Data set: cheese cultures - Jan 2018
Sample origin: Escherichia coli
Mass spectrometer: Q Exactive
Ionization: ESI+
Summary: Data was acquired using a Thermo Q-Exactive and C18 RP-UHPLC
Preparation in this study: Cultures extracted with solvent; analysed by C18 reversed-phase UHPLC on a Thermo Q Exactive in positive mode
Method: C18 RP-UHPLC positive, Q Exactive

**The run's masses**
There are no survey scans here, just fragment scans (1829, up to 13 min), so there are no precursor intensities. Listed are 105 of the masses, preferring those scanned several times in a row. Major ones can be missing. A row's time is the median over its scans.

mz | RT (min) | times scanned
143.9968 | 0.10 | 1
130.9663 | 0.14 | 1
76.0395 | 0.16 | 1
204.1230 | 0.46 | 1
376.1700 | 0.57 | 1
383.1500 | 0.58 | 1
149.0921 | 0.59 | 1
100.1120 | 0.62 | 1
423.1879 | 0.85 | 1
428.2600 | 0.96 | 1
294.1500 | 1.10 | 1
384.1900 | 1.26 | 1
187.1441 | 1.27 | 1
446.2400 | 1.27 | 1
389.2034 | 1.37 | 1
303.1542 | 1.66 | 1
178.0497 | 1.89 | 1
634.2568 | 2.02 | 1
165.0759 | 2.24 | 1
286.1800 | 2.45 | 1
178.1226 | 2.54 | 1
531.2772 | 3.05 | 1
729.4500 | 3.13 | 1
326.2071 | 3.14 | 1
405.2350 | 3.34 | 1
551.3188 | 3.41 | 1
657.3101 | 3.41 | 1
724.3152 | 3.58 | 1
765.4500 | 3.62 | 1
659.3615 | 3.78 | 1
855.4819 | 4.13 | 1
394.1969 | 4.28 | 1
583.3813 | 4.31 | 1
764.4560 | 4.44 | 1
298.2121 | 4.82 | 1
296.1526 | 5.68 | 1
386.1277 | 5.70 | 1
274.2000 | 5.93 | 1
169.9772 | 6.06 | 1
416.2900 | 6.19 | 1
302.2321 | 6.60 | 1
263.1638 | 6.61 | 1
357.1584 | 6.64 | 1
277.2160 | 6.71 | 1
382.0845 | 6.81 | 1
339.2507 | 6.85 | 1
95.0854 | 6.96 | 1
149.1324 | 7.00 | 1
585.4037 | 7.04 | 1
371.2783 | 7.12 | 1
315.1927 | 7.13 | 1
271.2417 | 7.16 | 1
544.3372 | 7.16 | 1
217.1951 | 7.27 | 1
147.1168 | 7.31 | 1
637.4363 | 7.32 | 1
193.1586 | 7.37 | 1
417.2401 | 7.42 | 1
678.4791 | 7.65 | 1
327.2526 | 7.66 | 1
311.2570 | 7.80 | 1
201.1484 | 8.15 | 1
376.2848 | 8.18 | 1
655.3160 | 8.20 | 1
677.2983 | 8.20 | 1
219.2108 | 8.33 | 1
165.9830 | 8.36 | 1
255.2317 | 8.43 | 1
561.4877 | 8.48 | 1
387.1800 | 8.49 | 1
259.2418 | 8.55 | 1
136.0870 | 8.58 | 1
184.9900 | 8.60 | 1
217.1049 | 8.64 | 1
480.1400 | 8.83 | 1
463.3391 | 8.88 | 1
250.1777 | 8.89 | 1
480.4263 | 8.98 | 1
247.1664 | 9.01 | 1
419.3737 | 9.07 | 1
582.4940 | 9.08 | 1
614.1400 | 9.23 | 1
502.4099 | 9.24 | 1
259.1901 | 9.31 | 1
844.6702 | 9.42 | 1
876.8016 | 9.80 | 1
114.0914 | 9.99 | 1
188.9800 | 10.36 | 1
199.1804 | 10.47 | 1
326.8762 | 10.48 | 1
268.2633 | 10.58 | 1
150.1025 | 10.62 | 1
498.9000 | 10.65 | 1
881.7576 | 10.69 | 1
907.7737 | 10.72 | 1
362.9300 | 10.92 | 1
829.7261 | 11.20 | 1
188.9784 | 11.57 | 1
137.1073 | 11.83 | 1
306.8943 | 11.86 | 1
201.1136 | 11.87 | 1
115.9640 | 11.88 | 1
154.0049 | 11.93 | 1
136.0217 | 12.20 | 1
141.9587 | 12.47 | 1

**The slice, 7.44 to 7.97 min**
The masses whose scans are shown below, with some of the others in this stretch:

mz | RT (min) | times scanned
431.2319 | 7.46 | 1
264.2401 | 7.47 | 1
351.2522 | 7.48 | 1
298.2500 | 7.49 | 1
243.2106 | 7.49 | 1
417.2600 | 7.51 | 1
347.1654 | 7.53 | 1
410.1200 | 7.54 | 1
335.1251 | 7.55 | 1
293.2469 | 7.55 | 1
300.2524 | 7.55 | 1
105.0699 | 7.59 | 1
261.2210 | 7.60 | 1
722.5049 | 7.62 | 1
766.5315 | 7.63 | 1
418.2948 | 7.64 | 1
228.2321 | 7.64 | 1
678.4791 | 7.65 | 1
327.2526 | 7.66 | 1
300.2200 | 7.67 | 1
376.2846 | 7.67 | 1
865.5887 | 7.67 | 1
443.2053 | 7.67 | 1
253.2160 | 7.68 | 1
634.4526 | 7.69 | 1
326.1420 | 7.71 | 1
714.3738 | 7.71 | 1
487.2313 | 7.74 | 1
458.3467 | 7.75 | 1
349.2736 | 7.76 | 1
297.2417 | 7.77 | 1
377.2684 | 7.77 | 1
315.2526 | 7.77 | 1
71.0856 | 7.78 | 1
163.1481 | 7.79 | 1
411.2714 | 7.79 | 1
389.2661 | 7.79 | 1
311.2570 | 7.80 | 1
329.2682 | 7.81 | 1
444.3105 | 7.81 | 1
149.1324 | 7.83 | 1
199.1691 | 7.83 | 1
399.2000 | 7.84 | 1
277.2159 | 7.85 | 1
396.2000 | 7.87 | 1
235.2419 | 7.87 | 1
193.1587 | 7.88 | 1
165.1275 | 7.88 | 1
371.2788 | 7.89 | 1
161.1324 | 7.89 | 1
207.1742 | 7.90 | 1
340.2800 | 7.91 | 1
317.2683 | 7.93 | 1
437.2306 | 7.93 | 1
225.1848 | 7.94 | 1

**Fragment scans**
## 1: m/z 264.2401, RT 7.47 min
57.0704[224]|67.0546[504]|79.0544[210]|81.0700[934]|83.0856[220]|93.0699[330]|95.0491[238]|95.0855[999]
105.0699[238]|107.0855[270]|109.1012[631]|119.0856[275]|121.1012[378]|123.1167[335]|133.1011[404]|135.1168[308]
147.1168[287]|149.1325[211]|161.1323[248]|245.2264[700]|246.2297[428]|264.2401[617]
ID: The ion is C18H31O+. What was isolated is the M+1 isotope of that ion.

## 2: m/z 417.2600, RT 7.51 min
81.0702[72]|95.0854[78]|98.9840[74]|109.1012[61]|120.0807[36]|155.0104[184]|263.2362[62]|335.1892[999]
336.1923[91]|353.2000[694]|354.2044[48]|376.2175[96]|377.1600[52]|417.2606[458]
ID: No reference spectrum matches. No formula scored well. By mass alone: 109.1012 C8H13+, 95.0854 C7H11+, 81.0702 C6H9+.

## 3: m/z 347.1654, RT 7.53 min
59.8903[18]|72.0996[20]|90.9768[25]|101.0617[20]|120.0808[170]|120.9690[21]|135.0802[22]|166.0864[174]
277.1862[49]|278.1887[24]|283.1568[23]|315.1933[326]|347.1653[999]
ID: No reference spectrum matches. No formula scored well. By mass alone: 135.0802 C9H11O+, 120.0808 C8H10N+. Possible markers: 120.0808 (phenylalanine immonium).

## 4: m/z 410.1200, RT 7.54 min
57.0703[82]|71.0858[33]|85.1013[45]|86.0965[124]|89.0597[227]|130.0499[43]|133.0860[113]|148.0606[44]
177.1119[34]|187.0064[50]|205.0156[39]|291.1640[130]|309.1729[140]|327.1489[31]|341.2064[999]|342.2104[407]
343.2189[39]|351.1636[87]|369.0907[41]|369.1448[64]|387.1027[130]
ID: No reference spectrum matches. No formula scored well. By mass alone: 133.0860 C6H13O3+, 89.0597 C4H9O2+, 86.0965 C5H12N+, 57.0703 C4H9+. Possible markers: 89.0597 (polyethylene glycol unit).

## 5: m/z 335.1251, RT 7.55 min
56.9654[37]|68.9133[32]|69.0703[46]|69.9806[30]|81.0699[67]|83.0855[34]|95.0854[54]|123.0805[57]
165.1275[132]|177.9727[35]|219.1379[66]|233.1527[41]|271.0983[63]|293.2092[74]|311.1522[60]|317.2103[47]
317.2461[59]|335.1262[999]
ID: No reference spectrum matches. No formula scored well. By mass alone: 165.1275 C11H17O+, 123.0805 C8H11O+, 95.0854 C7H11+, 83.0855 C6H11+, 81.0699 C6H9+, 69.0703 C5H9+.

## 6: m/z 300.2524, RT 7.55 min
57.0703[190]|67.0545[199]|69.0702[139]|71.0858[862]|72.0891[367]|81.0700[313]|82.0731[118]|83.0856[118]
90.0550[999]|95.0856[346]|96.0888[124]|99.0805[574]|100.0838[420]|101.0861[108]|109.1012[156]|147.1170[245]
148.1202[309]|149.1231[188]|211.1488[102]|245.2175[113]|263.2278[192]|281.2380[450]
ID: Tentative composition C17H34NO3+.
Peak assignments: m/z 147.1170 C11H15+; m/z 109.1012 C8H13+; m/z 99.0805 C6H11O+; m/z 95.0856 C7H11+; m/z 90.0550 C3H8NO2+; m/z 83.0856 C6H11+; m/z 81.0700 C6H9+; m/z 71.0858 C5H11+; m/z 69.0702 C5H9+; m/z 67.0545 C5H7+; m/z 57.0703 C4H9+

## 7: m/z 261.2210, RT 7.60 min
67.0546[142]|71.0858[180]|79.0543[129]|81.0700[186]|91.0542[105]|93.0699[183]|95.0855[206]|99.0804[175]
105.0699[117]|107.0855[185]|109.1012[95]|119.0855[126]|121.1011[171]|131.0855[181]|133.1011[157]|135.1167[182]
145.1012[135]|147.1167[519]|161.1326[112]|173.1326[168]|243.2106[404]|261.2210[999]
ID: A weak lead: FA 18:3, C18H30O2, [M+H-H2O]+.
Peak assignments: m/z 261.2210 precursor; m/z 243.2106 C18H27+; m/z 173.1326 C13H17+; m/z 161.1326 C12H17+; m/z 147.1167 C11H15+; m/z 145.1012 C11H13+; m/z 135.1167 C10H15+; m/z 133.1011 C10H13+; m/z 131.0855 C10H11+; m/z 121.1011 C9H13+; m/z 119.0855 C9H11+; m/z 109.1012 C8H13+; m/z 107.0855 C8H11+; m/z 105.0699 C8H9+; m/z 99.0804 C6H11O+; m/z 95.0855 C7H11+; m/z 93.0699 C7H9+; m/z 91.0542 C7H7+; m/z 81.0700 C6H9+; m/z 79.0543 C6H7+; m/z 71.0858 C5H11+; m/z 67.0546 C5H7+

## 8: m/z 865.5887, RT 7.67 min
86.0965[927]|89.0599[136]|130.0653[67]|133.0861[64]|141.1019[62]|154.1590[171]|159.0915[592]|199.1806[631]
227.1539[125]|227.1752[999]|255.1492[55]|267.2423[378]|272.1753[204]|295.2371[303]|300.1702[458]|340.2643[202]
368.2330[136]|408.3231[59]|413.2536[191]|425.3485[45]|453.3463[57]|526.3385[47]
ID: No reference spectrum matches. No formula scored well. By mass alone: 159.0915 C10H11N2+, 154.1590 C10H20N+, 141.1019 C7H13N2O+, 133.0861 C6H13O3+, 130.0653 C9H8N+, 89.0599 C4H9O2+, 86.0965 C5H12N+. Possible markers: 159.0915 (tryptophan immonium), 86.0965 (leucine or isoleucine immonium).

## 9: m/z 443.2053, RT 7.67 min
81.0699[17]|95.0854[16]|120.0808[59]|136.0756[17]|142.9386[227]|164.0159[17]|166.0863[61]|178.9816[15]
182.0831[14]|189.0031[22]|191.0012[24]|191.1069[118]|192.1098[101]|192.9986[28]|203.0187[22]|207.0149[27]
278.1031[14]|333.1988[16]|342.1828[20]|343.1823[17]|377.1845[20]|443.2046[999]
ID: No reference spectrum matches. No formula scored well. By mass alone: 136.0756 C8H10NO+, 120.0808 C8H10N+, 95.0854 C7H11+, 81.0699 C6H9+. Possible markers: 120.0808 (phenylalanine immonium).

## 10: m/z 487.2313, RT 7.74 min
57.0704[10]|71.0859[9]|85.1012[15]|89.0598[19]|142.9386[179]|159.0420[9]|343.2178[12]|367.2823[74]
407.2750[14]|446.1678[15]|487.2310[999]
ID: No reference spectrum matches. No formula scored well. By mass alone: 89.0598 C4H9O2+, 85.1012 C6H13+, 71.0859 C5H11+, 57.0704 C4H9+.

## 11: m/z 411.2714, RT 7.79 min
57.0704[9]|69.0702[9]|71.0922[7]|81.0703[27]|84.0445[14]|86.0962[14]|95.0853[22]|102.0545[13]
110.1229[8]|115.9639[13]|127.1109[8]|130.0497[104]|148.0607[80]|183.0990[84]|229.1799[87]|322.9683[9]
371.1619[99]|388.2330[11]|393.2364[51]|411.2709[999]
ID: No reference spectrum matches. No formula scored well. By mass alone: 148.0607 C5H10NO4+, 130.0497 C5H8NO3+, 102.0545 C4H8NO2+, 95.0853 C7H11+, 86.0962 C5H12N+, 84.0445 C4H6NO+, 81.0703 C6H9+, 69.0702 C5H9+, 57.0704 C4H9+.

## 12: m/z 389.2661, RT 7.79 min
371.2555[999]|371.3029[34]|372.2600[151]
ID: Tentative composition C22H38NaO4+.
Peak assignments: m/z 371.2555 C22H36NaO3+

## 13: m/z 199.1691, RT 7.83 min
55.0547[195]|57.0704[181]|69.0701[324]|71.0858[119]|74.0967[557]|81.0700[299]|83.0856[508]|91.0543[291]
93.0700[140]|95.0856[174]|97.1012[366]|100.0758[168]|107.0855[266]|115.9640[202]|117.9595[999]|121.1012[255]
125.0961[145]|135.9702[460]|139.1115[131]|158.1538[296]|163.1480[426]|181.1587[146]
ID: C12H23O2+; most likely C12H22O2 as [M+H]+. No structure assigned.
Peak assignments: m/z 181.1587 C12H21O+; m/z 163.1480 C12H19+; m/z 139.1115 C9H15O+; m/z 125.0961 C8H13O+; m/z 121.1012 C9H13+; m/z 107.0855 C8H11+; m/z 97.1012 C7H13+; m/z 95.0856 C7H11+; m/z 93.0700 C7H9+; m/z 91.0543 C7H7+; m/z 83.0856 C6H11+; m/z 81.0700 C6H9+; m/z 71.0858 C5H11+; m/z 69.0701 C5H9+; m/z 57.0704 C4H9+; m/z 55.0547 C4H7+

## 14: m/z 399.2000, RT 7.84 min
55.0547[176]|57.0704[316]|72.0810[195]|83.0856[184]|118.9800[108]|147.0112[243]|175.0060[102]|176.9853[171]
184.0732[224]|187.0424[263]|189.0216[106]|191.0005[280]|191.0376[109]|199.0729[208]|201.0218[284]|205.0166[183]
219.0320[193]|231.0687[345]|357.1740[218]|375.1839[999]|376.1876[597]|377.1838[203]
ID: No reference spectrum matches. No formula scored well. By mass alone: 83.0856 C6H11+, 72.0810 C4H10N+, 57.0704 C4H9+, 55.0547 C4H7+.

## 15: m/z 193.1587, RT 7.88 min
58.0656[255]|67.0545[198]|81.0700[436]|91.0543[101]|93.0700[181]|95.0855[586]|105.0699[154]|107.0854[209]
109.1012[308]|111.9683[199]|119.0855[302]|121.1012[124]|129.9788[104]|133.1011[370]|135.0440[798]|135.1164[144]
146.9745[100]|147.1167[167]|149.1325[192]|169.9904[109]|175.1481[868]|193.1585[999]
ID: C13H21O+; most likely C13H20O as [M+H]+. No structure assigned.
Peak assignments: m/z 193.1585 precursor; m/z 175.1481 C13H19+; m/z 149.1325 C11H17+; m/z 147.1167 C11H15+; m/z 135.1164 C10H15+; m/z 133.1011 C10H13+; m/z 121.1012 C9H13+; m/z 119.0855 C9H11+; m/z 109.1012 C8H13+; m/z 107.0854 C8H11+; m/z 105.0699 C8H9+; m/z 95.0855 C7H11+; m/z 93.0700 C7H9+; m/z 91.0543 C7H7+; m/z 81.0700 C6H9+; m/z 67.0545 C5H7+

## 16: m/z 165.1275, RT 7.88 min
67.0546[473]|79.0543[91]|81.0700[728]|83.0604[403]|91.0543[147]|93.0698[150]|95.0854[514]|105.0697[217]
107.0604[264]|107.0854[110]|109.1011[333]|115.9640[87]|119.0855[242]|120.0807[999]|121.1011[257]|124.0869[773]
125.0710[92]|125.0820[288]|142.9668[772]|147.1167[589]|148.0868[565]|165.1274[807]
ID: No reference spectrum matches. No formula scored well. Neutral losses: H2O to 147.1167, C2H6O to 119.0855. By mass alone: 147.1167 C11H15+, 124.0869 C6H10N3+, 121.1011 C9H13+, 120.0807 C8H10N+, 119.0855 C9H11+, 109.1011 C8H13+, 107.0854 C8H11+, 107.0604 C6H7N2+, 105.0697 C8H9+, 95.0854 C7H11+, 93.0698 C7H9+, 91.0543 C7H7+, 81.0700 C6H9+, 79.0543 C6H7+, 67.0546 C5H7+. Possible markers: 120.0807 (phenylalanine immonium).

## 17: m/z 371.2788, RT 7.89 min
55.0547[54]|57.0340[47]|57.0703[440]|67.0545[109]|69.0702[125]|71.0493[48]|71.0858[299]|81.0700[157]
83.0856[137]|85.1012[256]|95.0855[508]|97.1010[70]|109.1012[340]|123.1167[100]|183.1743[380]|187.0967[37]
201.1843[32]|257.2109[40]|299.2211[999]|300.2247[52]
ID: Tentative composition C21H39O5+.
Peak assignments: m/z 299.2211 C17H31O4+; m/z 183.1743 C12H23O+; m/z 123.1167 C9H15+; m/z 109.1012 C8H13+; m/z 97.1010 C7H13+; m/z 95.0855 C7H11+; m/z 85.1012 C6H13+; m/z 83.0856 C6H11+; m/z 81.0700 C6H9+; m/z 71.0858 C5H11+; m/z 71.0493 C4H7O+; m/z 69.0702 C5H9+; m/z 67.0545 C5H7+; m/z 57.0703 C4H9+; m/z 57.0340 C3H5O+; m/z 55.0547 C4H7+

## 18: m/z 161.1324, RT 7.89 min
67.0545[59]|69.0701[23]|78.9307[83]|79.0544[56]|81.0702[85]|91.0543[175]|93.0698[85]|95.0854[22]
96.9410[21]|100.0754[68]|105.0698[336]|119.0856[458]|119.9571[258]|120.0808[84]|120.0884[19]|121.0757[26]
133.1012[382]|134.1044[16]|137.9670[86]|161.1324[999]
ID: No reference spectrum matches. No formula scored well. Neutral losses: C2H4 to 133.1012, C3H6 to 119.0856, C4H8 to 105.0698, C5H8 to 93.0698. By mass alone: 133.1012 C10H13+, 119.0856 C9H11+, 105.0698 C8H9+, 93.0698 C7H9+, 91.0543 C7H7+, 81.0702 C6H9+, 79.0544 C6H7+, 69.0701 C5H9+, 67.0545 C5H7+. Possible markers: 91.0543 (benzyl or tropylium).

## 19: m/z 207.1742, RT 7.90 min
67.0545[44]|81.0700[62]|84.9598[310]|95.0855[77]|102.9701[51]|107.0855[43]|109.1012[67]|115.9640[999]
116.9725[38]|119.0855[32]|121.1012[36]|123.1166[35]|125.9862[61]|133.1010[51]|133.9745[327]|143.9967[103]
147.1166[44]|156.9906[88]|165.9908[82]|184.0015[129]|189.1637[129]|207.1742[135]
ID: The ion is C14H23O+. A better scan would help confirm this. Some main peaks are unassigned, so the spectrum may be mixed.

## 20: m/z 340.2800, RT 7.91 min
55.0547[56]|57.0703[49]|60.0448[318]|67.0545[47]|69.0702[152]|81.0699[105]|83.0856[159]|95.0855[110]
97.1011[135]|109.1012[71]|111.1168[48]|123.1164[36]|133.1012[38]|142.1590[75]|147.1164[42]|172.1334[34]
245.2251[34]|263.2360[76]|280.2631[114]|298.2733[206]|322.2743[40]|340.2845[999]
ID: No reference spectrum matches. No formula scored well. By mass alone: 142.1590 C9H20N+, 133.1012 C10H13+, 123.1164 C9H15+, 111.1168 C8H15+, 109.1012 C8H13+, 97.1011 C7H13+, 95.0855 C7H11+, 83.0856 C6H11+, 81.0699 C6H9+, 69.0702 C5H9+, 67.0545 C5H7+, 60.0448 C2H6NO+, 57.0703 C4H9+, 55.0547 C4H7+.

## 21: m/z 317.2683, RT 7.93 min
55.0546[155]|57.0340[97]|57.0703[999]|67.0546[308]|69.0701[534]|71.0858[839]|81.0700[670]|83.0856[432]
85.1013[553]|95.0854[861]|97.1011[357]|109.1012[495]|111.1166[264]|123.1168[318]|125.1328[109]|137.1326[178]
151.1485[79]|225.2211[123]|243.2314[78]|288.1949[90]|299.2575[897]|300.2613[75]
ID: A weak lead: MG 15:0, C18H36O4, [M+H]+.
Peak assignments: m/z 299.2575 C18H35O3+; m/z 243.2314 C15H31O2+; m/z 225.2211 C15H29O+; m/z 151.1485 C11H19+; m/z 137.1326 C10H17+; m/z 125.1328 C9H17+; m/z 123.1168 C9H15+; m/z 111.1166 C8H15+; m/z 109.1012 C8H13+; m/z 97.1011 C7H13+; m/z 95.0854 C7H11+; m/z 85.1013 C6H13+; m/z 83.0856 C6H11+; m/z 81.0700 C6H9+; m/z 71.0858 C5H11+; m/z 69.0701 C5H9+; m/z 67.0546 C5H7+; m/z 57.0703 C4H9+; m/z 57.0340 C3H5O+; m/z 55.0546 C4H7+

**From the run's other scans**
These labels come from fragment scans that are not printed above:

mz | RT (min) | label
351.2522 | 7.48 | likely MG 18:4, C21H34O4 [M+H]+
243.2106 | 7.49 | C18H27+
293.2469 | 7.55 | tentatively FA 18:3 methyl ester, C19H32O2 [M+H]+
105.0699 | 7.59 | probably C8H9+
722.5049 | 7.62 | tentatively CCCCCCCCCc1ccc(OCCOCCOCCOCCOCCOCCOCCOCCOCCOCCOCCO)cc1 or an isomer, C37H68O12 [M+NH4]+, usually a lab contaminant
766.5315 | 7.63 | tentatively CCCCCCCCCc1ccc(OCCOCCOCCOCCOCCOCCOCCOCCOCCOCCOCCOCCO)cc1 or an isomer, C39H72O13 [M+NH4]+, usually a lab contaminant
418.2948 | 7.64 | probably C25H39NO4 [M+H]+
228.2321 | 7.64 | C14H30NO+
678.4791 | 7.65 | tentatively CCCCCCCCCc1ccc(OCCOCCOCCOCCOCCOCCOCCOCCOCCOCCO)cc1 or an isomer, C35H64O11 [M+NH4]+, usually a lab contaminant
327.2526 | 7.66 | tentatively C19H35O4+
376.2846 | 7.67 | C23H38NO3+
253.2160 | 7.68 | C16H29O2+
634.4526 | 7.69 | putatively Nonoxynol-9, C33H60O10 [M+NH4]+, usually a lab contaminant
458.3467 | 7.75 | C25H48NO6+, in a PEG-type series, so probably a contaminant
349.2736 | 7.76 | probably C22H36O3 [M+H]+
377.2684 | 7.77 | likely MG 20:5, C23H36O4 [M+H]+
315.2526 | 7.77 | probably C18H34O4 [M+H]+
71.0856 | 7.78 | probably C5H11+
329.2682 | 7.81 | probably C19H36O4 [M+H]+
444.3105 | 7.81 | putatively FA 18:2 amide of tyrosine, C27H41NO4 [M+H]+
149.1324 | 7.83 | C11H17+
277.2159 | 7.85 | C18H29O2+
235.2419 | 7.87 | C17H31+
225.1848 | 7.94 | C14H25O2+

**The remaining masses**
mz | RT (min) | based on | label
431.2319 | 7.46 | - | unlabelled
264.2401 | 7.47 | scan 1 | perhaps an isotope peak of C18H31O+
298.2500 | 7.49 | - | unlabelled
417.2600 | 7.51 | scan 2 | unlabelled
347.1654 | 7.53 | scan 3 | unlabelled
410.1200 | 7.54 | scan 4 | unlabelled
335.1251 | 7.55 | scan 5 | unlabelled
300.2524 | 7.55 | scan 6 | tentatively C17H34NO3+
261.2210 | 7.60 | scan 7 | tentatively FA 18:3, C18H30O2 [M+H-H2O]+
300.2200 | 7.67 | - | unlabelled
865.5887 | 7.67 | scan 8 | unlabelled
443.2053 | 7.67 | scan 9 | unlabelled
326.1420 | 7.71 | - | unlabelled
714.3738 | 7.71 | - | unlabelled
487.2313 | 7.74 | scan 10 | unlabelled
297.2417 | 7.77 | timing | probably [M+H-H2O]+ of the molecule that gives 315.2526 (C18H34O4)
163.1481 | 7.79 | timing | probably [M+H-2H2O]+ of the molecule that gives 199.1691 (C12H22O2)
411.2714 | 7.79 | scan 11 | unlabelled
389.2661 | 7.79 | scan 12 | tentatively C22H38NaO4+
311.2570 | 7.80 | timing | probably [M+H-H2O]+ of the molecule that gives 329.2682 (C19H36O4)
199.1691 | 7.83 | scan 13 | probably C12H22O2 [M+H]+
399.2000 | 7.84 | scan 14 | unlabelled
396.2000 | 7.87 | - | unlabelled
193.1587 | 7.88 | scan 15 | probably C13H20O [M+H]+
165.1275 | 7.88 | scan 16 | unlabelled
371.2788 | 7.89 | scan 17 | tentatively C21H39O5+
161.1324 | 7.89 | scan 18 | unlabelled
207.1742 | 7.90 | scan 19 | probably C14H23O+ (the spectrum may be mixed)
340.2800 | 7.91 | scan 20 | unlabelled
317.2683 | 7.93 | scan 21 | tentatively MG 15:0, C18H36O4 [M+H]+
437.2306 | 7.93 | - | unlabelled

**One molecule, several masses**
- At 7.77 min, 2 masses probably come from one molecule, C18H34O4: 315.2526 [M+H]+ and 297.2417 [M+H-H2O]+.
- At 7.81 min, 2 masses probably come from one molecule, C19H36O4: 329.2682 [M+H]+ and 311.2570 [M+H-H2O]+.
- At 7.83 min, 2 masses probably come from one molecule, C12H22O2: 199.1691 [M+H]+ and 163.1481 [M+H-2H2O]+.